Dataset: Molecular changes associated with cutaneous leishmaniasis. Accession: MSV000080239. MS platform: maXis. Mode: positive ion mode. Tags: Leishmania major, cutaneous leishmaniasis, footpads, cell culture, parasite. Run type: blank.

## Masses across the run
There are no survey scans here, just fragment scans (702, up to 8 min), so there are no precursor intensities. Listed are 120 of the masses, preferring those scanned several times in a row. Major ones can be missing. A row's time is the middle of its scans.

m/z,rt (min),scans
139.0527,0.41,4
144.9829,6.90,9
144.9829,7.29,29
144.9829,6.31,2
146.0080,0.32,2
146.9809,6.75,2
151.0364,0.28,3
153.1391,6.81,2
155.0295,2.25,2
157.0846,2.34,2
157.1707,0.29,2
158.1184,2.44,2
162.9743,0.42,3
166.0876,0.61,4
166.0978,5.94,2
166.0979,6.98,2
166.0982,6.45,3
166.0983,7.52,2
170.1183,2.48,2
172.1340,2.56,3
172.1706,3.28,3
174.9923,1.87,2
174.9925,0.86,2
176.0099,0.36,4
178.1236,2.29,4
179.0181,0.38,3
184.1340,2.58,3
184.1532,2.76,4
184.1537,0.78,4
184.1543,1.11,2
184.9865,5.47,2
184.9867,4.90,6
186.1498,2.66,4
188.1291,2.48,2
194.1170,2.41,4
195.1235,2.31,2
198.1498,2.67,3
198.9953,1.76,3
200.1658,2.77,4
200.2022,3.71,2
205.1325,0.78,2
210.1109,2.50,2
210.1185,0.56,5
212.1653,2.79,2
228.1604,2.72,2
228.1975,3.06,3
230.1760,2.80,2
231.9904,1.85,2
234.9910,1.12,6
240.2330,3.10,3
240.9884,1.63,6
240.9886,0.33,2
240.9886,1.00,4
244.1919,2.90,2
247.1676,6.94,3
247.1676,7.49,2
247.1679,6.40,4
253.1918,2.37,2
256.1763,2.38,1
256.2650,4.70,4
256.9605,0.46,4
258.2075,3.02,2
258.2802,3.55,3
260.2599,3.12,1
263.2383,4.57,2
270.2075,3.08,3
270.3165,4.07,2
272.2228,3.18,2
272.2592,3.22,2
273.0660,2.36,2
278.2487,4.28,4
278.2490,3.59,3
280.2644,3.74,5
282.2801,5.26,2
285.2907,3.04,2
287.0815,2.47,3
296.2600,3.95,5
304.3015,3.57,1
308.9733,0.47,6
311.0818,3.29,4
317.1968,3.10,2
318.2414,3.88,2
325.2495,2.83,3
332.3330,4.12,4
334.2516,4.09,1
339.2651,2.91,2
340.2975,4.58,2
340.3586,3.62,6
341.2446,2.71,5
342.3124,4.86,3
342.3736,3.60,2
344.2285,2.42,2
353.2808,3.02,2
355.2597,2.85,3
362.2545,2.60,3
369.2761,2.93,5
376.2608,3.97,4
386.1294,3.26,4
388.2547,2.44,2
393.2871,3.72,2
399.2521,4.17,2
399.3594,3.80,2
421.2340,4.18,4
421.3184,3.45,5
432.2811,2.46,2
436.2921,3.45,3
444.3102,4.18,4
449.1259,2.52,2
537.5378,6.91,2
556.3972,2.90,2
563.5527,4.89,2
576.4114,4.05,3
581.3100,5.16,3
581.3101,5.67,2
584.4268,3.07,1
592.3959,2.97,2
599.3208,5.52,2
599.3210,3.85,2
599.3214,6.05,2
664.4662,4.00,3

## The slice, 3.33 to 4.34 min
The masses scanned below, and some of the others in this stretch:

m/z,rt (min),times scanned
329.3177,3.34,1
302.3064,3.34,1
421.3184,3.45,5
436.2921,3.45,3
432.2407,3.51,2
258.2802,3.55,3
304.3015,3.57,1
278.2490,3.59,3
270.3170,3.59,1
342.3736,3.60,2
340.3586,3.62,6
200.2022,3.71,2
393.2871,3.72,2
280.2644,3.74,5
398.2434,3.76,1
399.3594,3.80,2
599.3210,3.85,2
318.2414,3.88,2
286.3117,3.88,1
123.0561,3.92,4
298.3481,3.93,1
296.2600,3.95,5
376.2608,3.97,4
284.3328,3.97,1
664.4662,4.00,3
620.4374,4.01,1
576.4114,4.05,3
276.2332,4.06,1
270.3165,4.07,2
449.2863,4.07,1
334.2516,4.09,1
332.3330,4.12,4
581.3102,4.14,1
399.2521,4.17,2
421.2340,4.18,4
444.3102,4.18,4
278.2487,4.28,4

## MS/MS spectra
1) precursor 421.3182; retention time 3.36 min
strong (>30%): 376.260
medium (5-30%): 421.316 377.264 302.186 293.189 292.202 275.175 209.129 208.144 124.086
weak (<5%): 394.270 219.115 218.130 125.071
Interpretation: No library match. Ranked ion formulas (unconfirmed): C23H41N4O3+ 0.20. Mass differences fit C2H7N to 376.260.

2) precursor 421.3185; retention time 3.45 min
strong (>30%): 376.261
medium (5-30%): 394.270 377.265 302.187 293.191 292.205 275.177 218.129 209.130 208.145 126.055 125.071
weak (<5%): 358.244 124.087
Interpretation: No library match. Ranked ion formulas (unconfirmed): C23H41N4O3+ 0.10. Mass differences fit C2H7N to 376.261.

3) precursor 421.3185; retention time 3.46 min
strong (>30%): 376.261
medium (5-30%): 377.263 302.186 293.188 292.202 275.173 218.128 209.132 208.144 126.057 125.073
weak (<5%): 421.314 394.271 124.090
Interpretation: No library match. Ranked ion formulas (unconfirmed): C23H41N4O3+ 0.11. Mass differences fit C2H7N to 376.261. Fragments with one fitting formula: 126.057 C6H8NO2+, 125.073 C6H9N2O+.

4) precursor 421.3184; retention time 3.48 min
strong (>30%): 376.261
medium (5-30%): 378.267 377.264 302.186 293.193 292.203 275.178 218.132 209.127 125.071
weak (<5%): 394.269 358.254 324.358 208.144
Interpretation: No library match. Ranked ion formulas (unconfirmed): C23H41N4O3+ 0.13. Mass differences fit C2H7N to 376.261.

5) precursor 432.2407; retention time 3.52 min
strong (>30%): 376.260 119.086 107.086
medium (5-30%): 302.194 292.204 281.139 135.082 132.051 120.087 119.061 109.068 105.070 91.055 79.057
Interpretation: Tentative composition C24H34NO6+. Confidence 0.57.
Annotated peaks: 91.055 C7H7+ | 105.070 C8H9+ | 107.086 C8H11+ | 119.086 C9H11+ | 135.082 C9H11O+ | 281.139 C15H21O5+

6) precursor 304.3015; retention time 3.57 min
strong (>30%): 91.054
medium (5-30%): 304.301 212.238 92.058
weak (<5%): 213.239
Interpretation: [M]+ of C21H38N: Benzododecinium, CCCCCCCCCCCC[N+](C)(C)Cc1ccccc1, or an isomer much like it. Confidence 0.96. Class: Benzene and substituted derivatives.
Annotated peaks: 91.054 C7H7+ | 212.238 C14H30N+ | 304.301 C21H38N+ (precursor)

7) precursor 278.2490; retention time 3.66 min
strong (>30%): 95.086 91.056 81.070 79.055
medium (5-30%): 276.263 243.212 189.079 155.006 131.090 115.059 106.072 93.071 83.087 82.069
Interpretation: The ion is C18H32NO+. Confidence 0.93.
Annotated peaks: 79.055 C6H7+ | 81.070 C6H9+ | 83.087 C6H11+ | 91.056 C7H7+ | 93.071 C7H9+ | 95.086 C7H11+ | 243.212 C18H27+

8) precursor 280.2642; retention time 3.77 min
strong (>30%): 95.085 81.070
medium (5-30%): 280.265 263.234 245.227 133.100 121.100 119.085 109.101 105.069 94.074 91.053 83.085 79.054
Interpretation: The ion is C18H34NO+. Confidence 0.99.
Annotated peaks: 79.054 C6H7+ | 81.070 C6H9+ | 83.085 C6H11+ | 91.053 C7H7+ | 95.085 C7H11+ | 105.069 C8H9+ | 109.101 C8H13+ | 119.085 C9H11+ | 121.100 C9H13+ | 133.100 C10H13+ | 245.227 C18H29+ | 280.265 C18H34NO+ (precursor)

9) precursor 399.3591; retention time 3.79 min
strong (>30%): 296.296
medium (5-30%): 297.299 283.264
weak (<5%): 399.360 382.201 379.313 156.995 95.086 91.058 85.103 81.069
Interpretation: [M+H]+ of C23H46N2O3; probably pendecamaine, CCCCCCCCCCCCCCCC(=O)NCCC[N+](C)(C)CC(=O)[O-] or a near isomer. Confidence 0.77. Class: Carboxylic acids and derivatives.
Annotated peaks: 81.069 C6H9+ | 85.103 C6H13+ | 283.264 C18H35O2+ | 296.296 C19H38NO+ | 399.360 C23H47N2O3+ (precursor)

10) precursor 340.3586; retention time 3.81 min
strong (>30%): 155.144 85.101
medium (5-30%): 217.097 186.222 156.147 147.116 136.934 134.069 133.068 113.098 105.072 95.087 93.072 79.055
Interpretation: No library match. Ranked ion formulas (unconfirmed): C22H46NO+ 0.45. Fragments with one fitting formula: 95.087 C7H11+, 85.101 C6H13+, 79.055 C6H7+.

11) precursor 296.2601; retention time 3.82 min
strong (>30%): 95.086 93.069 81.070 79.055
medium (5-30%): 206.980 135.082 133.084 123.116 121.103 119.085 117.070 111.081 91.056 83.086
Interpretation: The ion is C18H34NO2+. Confidence 1.00.
Annotated peaks: 79.055 C6H7+ | 81.070 C6H9+ | 83.086 C6H11+ | 91.056 C7H7+ | 93.069 C7H9+ | 95.086 C7H11+ | 111.081 C7H11O+ | 117.070 C9H9+ | 119.085 C9H11+ | 121.103 C9H13+ | 123.116 C9H15+ | 135.082 C9H11O+

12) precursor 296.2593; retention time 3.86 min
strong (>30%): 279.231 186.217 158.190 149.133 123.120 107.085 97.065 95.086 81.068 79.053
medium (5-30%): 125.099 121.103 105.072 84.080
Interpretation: The ion is C18H34NO2+. Confidence 1.00.
Annotated peaks: 79.053 C6H7+ | 81.068 C6H9+ | 84.080 C5H10N+ | 95.086 C7H11+ | 97.065 C6H9O+ | 105.072 C8H9+ | 107.085 C8H11+ | 121.103 C9H13+ | 149.133 C11H17+ | 158.190 C10H24N+ | 279.231 C18H31O2+

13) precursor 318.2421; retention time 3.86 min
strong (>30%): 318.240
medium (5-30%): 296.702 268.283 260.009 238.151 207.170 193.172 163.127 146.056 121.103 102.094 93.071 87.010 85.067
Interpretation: The ion is C18H33NNaO2+. This ion alone may not settle the call.

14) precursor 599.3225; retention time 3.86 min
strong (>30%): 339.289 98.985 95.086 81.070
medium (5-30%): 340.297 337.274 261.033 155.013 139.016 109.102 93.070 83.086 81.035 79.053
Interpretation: C27H52O12P+; most likely C27H51O12P as [M+H]+. No structure assigned. Confidence 0.97. Class: Glycerophospholipids.
Annotated peaks: 79.053 C6H7+ | 81.035 C5H5O+ | 81.070 C6H9+ | 83.086 C6H11+ | 93.070 C7H9+ | 95.086 C7H11+ | 98.985 H4O4P+ | 109.102 C8H13+ | 139.016 C3H8O4P+ | 337.274 C21H37O3+ | 339.289 C21H39O3+

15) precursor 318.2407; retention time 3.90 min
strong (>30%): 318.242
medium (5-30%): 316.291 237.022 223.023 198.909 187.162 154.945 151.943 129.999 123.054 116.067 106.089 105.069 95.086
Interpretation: The ion is C18H33NNaO2+. This ion alone may not settle the call.

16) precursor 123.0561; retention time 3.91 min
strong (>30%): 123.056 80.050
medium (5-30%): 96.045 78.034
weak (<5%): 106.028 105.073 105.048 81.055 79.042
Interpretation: The ion is C6H7N2O+. Confidence 1.00. Class: Pyridines and derivatives.
Annotated peaks: 78.034 C5H4N+ | 80.050 C5H6N+ | 96.045 C5H6NO+ | 106.028 C6H4NO+ | 123.056 C6H7N2O+ (precursor)

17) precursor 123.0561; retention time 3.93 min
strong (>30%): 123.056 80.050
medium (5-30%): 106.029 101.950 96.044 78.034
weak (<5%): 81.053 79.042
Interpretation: The ion is C6H7N2O+. Confidence 1.00. Class: Pyridines and derivatives.
Annotated peaks: 78.034 C5H4N+ | 80.050 C5H6N+ | 96.044 C5H6NO+ | 106.029 C6H4NO+ | 123.056 C6H7N2O+ (precursor)

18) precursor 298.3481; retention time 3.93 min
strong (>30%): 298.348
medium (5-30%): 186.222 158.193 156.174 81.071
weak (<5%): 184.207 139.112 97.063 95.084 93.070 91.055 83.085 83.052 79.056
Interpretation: Tentative composition C20H44N+.

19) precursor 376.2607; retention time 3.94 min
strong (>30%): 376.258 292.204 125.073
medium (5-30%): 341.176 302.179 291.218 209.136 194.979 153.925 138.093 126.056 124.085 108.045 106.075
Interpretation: Tentative composition C21H34N3O3+. This scan alone may not settle the call. Confidence 0.73.
Annotated peaks: 108.045 C6H6NO+ | 124.085 C6H10N3+ | 125.073 C6H9N2O+ | 126.056 C6H8NO2+ | 138.093 C8H12NO+ | 376.258 C21H34N3O3+ (precursor)
Structure candidates for C21H33N3O3 [M+H]+, most likely first: CC(C)(C)C(=O)Nc1cc(NC(=O)C(C)(C)C)cc(NC(=O)C(C)(C)C)c1 30% | other 70%

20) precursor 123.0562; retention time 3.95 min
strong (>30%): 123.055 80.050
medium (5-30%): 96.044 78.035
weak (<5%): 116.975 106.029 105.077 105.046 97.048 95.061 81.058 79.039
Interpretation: The ion is C6H7N2O+. Confidence 1.00. Class: Pyridines and derivatives.
Annotated peaks: 78.035 C5H4N+ | 80.050 C5H6N+ | 96.044 C5H6NO+ | 106.029 C6H4NO+ | 123.055 C6H7N2O+ (precursor)

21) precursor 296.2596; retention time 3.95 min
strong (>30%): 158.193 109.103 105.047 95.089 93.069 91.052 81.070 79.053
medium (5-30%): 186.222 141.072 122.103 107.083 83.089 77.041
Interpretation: Tentative composition C18H34NO2+. Some main peaks are unassigned, so the spectrum may be mixed.

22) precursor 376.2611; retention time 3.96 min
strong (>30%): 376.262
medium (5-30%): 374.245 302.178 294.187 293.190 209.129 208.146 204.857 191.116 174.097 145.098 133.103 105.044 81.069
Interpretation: Tentative composition C21H34N3O3+. This scan alone may not settle the call.

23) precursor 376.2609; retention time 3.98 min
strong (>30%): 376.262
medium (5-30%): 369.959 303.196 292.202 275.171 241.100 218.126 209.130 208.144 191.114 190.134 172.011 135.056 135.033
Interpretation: Tentative composition C21H34N3O3+. This scan alone may not settle the call. Confidence 0.70.
Annotated peaks: 135.056 C7H7N2O+ | 190.134 C11H16N3+ | 208.144 C11H18N3O+ | 209.130 C11H17N2O2+ | 292.202 C16H26N3O2+ | 303.196 C19H27O3+ | 376.262 C21H34N3O3+ (precursor)
Structure candidates for C21H33N3O3 [M+H]+, most likely first: CC(C)(C)C(=O)Nc1cc(NC(=O)C(C)(C)C)cc(NC(=O)C(C)(C)C)c1 27% | other 73%

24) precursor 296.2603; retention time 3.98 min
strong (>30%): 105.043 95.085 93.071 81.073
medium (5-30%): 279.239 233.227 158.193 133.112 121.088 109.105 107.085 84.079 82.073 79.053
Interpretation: Tentative composition C18H34NO2+. Some main peaks are unassigned, so the spectrum may be mixed.

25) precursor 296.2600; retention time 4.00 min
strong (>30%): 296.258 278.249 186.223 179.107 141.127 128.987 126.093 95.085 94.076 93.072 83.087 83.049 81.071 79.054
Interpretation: The ion is C18H34NO2+. Confidence 0.99.
Annotated peaks: 79.054 C6H7+ | 81.071 C6H9+ | 83.049 C5H7O+ | 83.087 C6H11+ | 93.072 C7H9+ | 95.085 C7H11+ | 126.093 C7H12NO+ | 141.127 C9H17O+ | 186.223 C12H28N+ | 278.249 C18H32NO+ | 296.258 C18H34NO2+ (precursor)

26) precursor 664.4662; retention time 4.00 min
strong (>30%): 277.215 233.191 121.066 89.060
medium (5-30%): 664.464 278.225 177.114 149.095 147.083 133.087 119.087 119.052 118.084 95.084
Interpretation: Tentative composition C34H66NO11+. Confidence 0.54.
Annotated peaks: 89.060 C4H9O2+ | 95.084 C7H11+ | 119.087 C9H11+ | 121.066 C8H9O+ | 133.087 C6H13O3+ | 149.095 C10H13O+ | 177.114 C8H17O4+ | 233.191 C16H25O+ | 277.215 C18H29O2+ | 664.464 C34H66NO11+ (precursor)
Structure candidates for C34H62O11 [M+NH4]+, most likely first: Oxtoxynol-10, CC(C)(C)CC(C)(C)c1ccc(OCCOCCOCCOCCOCCOCCOCCOCCOCCOCCO)cc1 13% | other 87%

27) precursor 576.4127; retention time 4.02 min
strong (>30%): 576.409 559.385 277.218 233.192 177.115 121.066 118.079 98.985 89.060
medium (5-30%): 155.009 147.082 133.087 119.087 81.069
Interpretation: Tentative composition C30H58NO9+. Confidence 0.81. Class: Phenol ethers.
Annotated peaks: 81.069 C6H9+ | 89.060 C4H9O2+ | 119.087 C9H11+ | 121.066 C8H9O+ | 133.087 C6H13O3+ | 147.082 C10H11O+ | 233.192 C16H25O+ | 277.218 C18H29O2+ | 559.385 C30H55O9+ | 576.409 C30H58NO9+ (precursor)

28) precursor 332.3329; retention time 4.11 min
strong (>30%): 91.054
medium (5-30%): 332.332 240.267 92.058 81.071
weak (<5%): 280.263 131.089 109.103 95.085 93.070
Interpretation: [M]+ of C23H42N: Benzyl-dimethyl-tetradecylammonium, CCCCCCCCCCCCCC[N+](C)(C)Cc1ccccc1, or an isomer much like it. Confidence 0.93. Class: Benzene and substituted derivatives.
Annotated peaks: 81.071 C6H9+ | 91.054 C7H7+ | 240.267 C16H34N+ | 332.332 C23H42N+ (precursor)

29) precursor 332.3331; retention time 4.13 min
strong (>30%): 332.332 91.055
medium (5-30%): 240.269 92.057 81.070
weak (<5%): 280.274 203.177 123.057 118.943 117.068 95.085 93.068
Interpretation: [M]+ of C23H42N: Benzyl-dimethyl-tetradecylammonium, CCCCCCCCCCCCCC[N+](C)(C)Cc1ccccc1, or an isomer much like it. Confidence 0.92. Class: Benzene and substituted derivatives.
Annotated peaks: 81.070 C6H9+ | 91.055 C7H7+ | 93.068 C7H9+ | 240.269 C16H34N+ | 332.332 C23H42N+ (precursor)

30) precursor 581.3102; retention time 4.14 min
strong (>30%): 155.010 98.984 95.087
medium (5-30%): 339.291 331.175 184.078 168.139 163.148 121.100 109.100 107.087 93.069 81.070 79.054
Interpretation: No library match. No formula scored well. Fragments with one fitting formula: 107.087 C8H11+, 95.087 C7H11+.

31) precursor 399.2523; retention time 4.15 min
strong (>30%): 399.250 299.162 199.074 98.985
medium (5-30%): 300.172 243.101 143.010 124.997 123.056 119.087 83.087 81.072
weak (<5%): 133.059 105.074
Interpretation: Tentatively Tri(butoxyethyl)phosphate, CCCCOCCOP(=O)(OCCOCCCC)OCCOCCCC (C18H39O7P, [M+H]+). Confidence 0.61. Class: Organic phosphoric acids and derivatives.
Annotated peaks: 81.072 C6H9+ | 83.087 C6H11+ | 98.985 H4O4P+ | 119.087 C9H11+ | 143.010 C2H8O5P+ | 243.101 C8H20O6P+ | 299.162 C12H28O6P+ | 399.250 C18H40O7P+ (precursor)
Structure candidates for C18H39O7P [M+H]+, most likely first: Tri(butoxyethyl)phosphate, CCCCOCCOP(=O)(OCCOCCCC)OCCOCCCC 61% | tris(6-hydroxyhexyl) phosphate, O=P(OCCCCCCO)(OCCCCCCO)OCCCCCCO 12% | tris[2-(2-methylpropoxy)ethyl] phosphate, CC(C)COCCOP(=O)(OCCOCC(C)C)OCCOCC(C)C 6% | tris[1-(2-methylpropoxy)ethyl] phosphate, CC(C)COC(C)OP(=O)(OC(C)OCC(C)C)OC(C)OCC(C)C 6% | other 15%

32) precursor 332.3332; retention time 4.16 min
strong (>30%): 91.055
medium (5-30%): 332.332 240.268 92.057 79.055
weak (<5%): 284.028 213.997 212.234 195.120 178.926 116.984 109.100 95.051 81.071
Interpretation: [M]+ of C23H42N: Benzyl-dimethyl-tetradecylammonium, CCCCCCCCCCCCCC[N+](C)(C)Cc1ccccc1, or an isomer much like it. Confidence 0.92. Class: Benzene and substituted derivatives.
Annotated peaks: 79.055 C6H7+ | 91.055 C7H7+ | 240.268 C16H34N+ | 332.332 C23H42N+ (precursor)

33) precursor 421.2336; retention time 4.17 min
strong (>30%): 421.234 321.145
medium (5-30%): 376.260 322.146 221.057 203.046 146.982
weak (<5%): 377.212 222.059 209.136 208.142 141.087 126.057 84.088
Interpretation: Elutes with scan 31, and together they fit one molecule, C18H39O7P, as [M+H]+ there and [M+Na]+ here. Level 3: C18H39O7P | [M+Na]+ | Tri(butoxyethyl)phosphate or isomer | O=P(OCCOCCCC)(OCCOCCCC)OCCOCCCC. Class: Organic phosphoric acids and derivatives.
Annotated peaks: 146.982 C2H5NaO4P+ | 321.145 C12H27NaO6P+ | 421.234 C18H39NaO7P+ (precursor)

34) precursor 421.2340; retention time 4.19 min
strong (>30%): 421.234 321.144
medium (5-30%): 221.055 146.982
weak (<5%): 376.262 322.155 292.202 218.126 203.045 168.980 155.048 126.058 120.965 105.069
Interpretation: Comes out with scan 31, and the two masses fit one molecule, C18H39O7P, as [M+H]+ there and [M+Na]+ here. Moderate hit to Tri(butoxyethyl)phosphate, CCCCOCCOP(=O)(OCCOCCCC)OCCOCCCC; C18H39O7P as [M+Na]+. The formula is firmer than the structure. Belongs to Organic acids and derivatives / Organic phosphoric acids and derivatives.
Annotated peaks: 146.982 C2H5NaO4P+ | 203.045 C6H13NaO4P+ | 221.055 C6H15NaO5P+ | 321.144 C12H27NaO6P+ | 421.234 C18H39NaO7P+ (precursor)

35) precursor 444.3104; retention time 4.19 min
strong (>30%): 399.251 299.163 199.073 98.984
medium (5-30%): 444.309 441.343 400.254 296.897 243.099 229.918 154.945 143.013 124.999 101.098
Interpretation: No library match. No formula scored well. Mass differences fit C2H7N to 399.251. Fragments with one fitting formula: 101.098 C6H13O+.

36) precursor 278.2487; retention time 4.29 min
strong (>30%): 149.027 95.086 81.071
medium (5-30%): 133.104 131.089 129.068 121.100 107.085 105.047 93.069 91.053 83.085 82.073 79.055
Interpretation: The ion is C18H32NO+. Confidence 0.93.
Annotated peaks: 79.055 C6H7+ | 81.071 C6H9+ | 83.085 C6H11+ | 91.053 C7H7+ | 93.069 C7H9+ | 95.086 C7H11+ | 107.085 C8H11+ | 121.100 C9H13+

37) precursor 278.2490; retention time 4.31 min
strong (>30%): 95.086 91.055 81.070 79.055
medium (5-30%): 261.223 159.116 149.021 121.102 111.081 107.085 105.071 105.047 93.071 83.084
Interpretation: The ion is C18H32NO+. Confidence 0.93.
Annotated peaks: 79.055 C6H7+ | 81.070 C6H9+ | 91.055 C7H7+ | 93.071 C7H9+ | 95.086 C7H11+ | 105.071 C8H9+ | 107.085 C8H11+ | 111.081 C7H11O+ | 121.102 C9H13+ | 261.223 C18H29O+

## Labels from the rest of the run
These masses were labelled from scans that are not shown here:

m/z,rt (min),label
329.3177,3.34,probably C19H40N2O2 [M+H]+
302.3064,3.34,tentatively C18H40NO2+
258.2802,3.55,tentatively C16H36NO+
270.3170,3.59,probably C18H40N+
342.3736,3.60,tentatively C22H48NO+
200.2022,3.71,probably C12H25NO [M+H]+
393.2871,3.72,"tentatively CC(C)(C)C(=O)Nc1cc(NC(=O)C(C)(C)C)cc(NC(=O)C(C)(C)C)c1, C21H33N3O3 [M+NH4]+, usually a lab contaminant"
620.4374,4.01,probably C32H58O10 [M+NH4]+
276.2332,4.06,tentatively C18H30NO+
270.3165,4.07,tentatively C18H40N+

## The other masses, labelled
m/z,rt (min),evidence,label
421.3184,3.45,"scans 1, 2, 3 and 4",unknown
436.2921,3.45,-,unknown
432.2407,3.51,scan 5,tentatively C24H34NO6+
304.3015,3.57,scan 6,"Benzododecinium or an isomer, C21H38N [M]+, usually a lab contaminant"
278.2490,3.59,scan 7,C18H32NO+
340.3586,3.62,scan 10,unknown
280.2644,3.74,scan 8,C18H34NO+
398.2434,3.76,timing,"probably [M+Na]+ of the molecule that gives 393.2871 (C21H33N3O3), usually a lab contaminant"
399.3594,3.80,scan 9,"likely pendecamaine or an isomer, C23H46N2O3 [M+H]+, usually a lab contaminant"
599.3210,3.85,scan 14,probably C27H51O12P [M+H]+
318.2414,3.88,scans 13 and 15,probably C18H33NNaO2+
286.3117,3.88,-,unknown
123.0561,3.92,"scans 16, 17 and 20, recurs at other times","C6H7N2O+ (perhaps background, or a peak's tail)"
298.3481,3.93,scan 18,tentatively C20H44N+
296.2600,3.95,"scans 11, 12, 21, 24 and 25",C18H34NO2+
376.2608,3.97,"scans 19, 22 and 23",tentatively C21H34N3O3+
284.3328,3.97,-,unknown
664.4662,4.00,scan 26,tentatively C34H66NO11+
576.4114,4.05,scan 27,tentatively C30H58NO9+
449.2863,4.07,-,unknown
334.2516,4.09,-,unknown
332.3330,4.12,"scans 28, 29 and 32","Benzyl-dimethyl-tetradecylammonium or an isomer, C23H42N [M]+, usually a lab contaminant"
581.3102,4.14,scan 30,unknown
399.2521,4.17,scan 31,"tentatively Tri(butoxyethyl)phosphate, C18H39O7P [M+H]+, usually a lab contaminant"
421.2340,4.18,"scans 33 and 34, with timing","probably [M+Na]+ of the molecule that gives 399.2521 (tentatively Tri(butoxyethyl)phosphate), usually a lab contaminant"
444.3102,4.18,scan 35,unknown
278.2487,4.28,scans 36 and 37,C18H32NO+

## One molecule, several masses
- At 3.72 min, 2 masses probably come from one molecule, tentatively CC(C)(C)C(=O)Nc1cc(NC(=O)C(C)(C)C)cc(NC(=O)C(C)(C)C)c1 (C21H33N3O3), usually a lab contaminant: 393.2871 [M+NH4]+ and 398.2434 [M+Na]+.
- At 4.17 min, 2 masses probably come from one molecule, tentatively Tri(butoxyethyl)phosphate (C18H39O7P), usually a lab contaminant: 399.2521 [M+H]+ and 421.2340 [M+Na]+.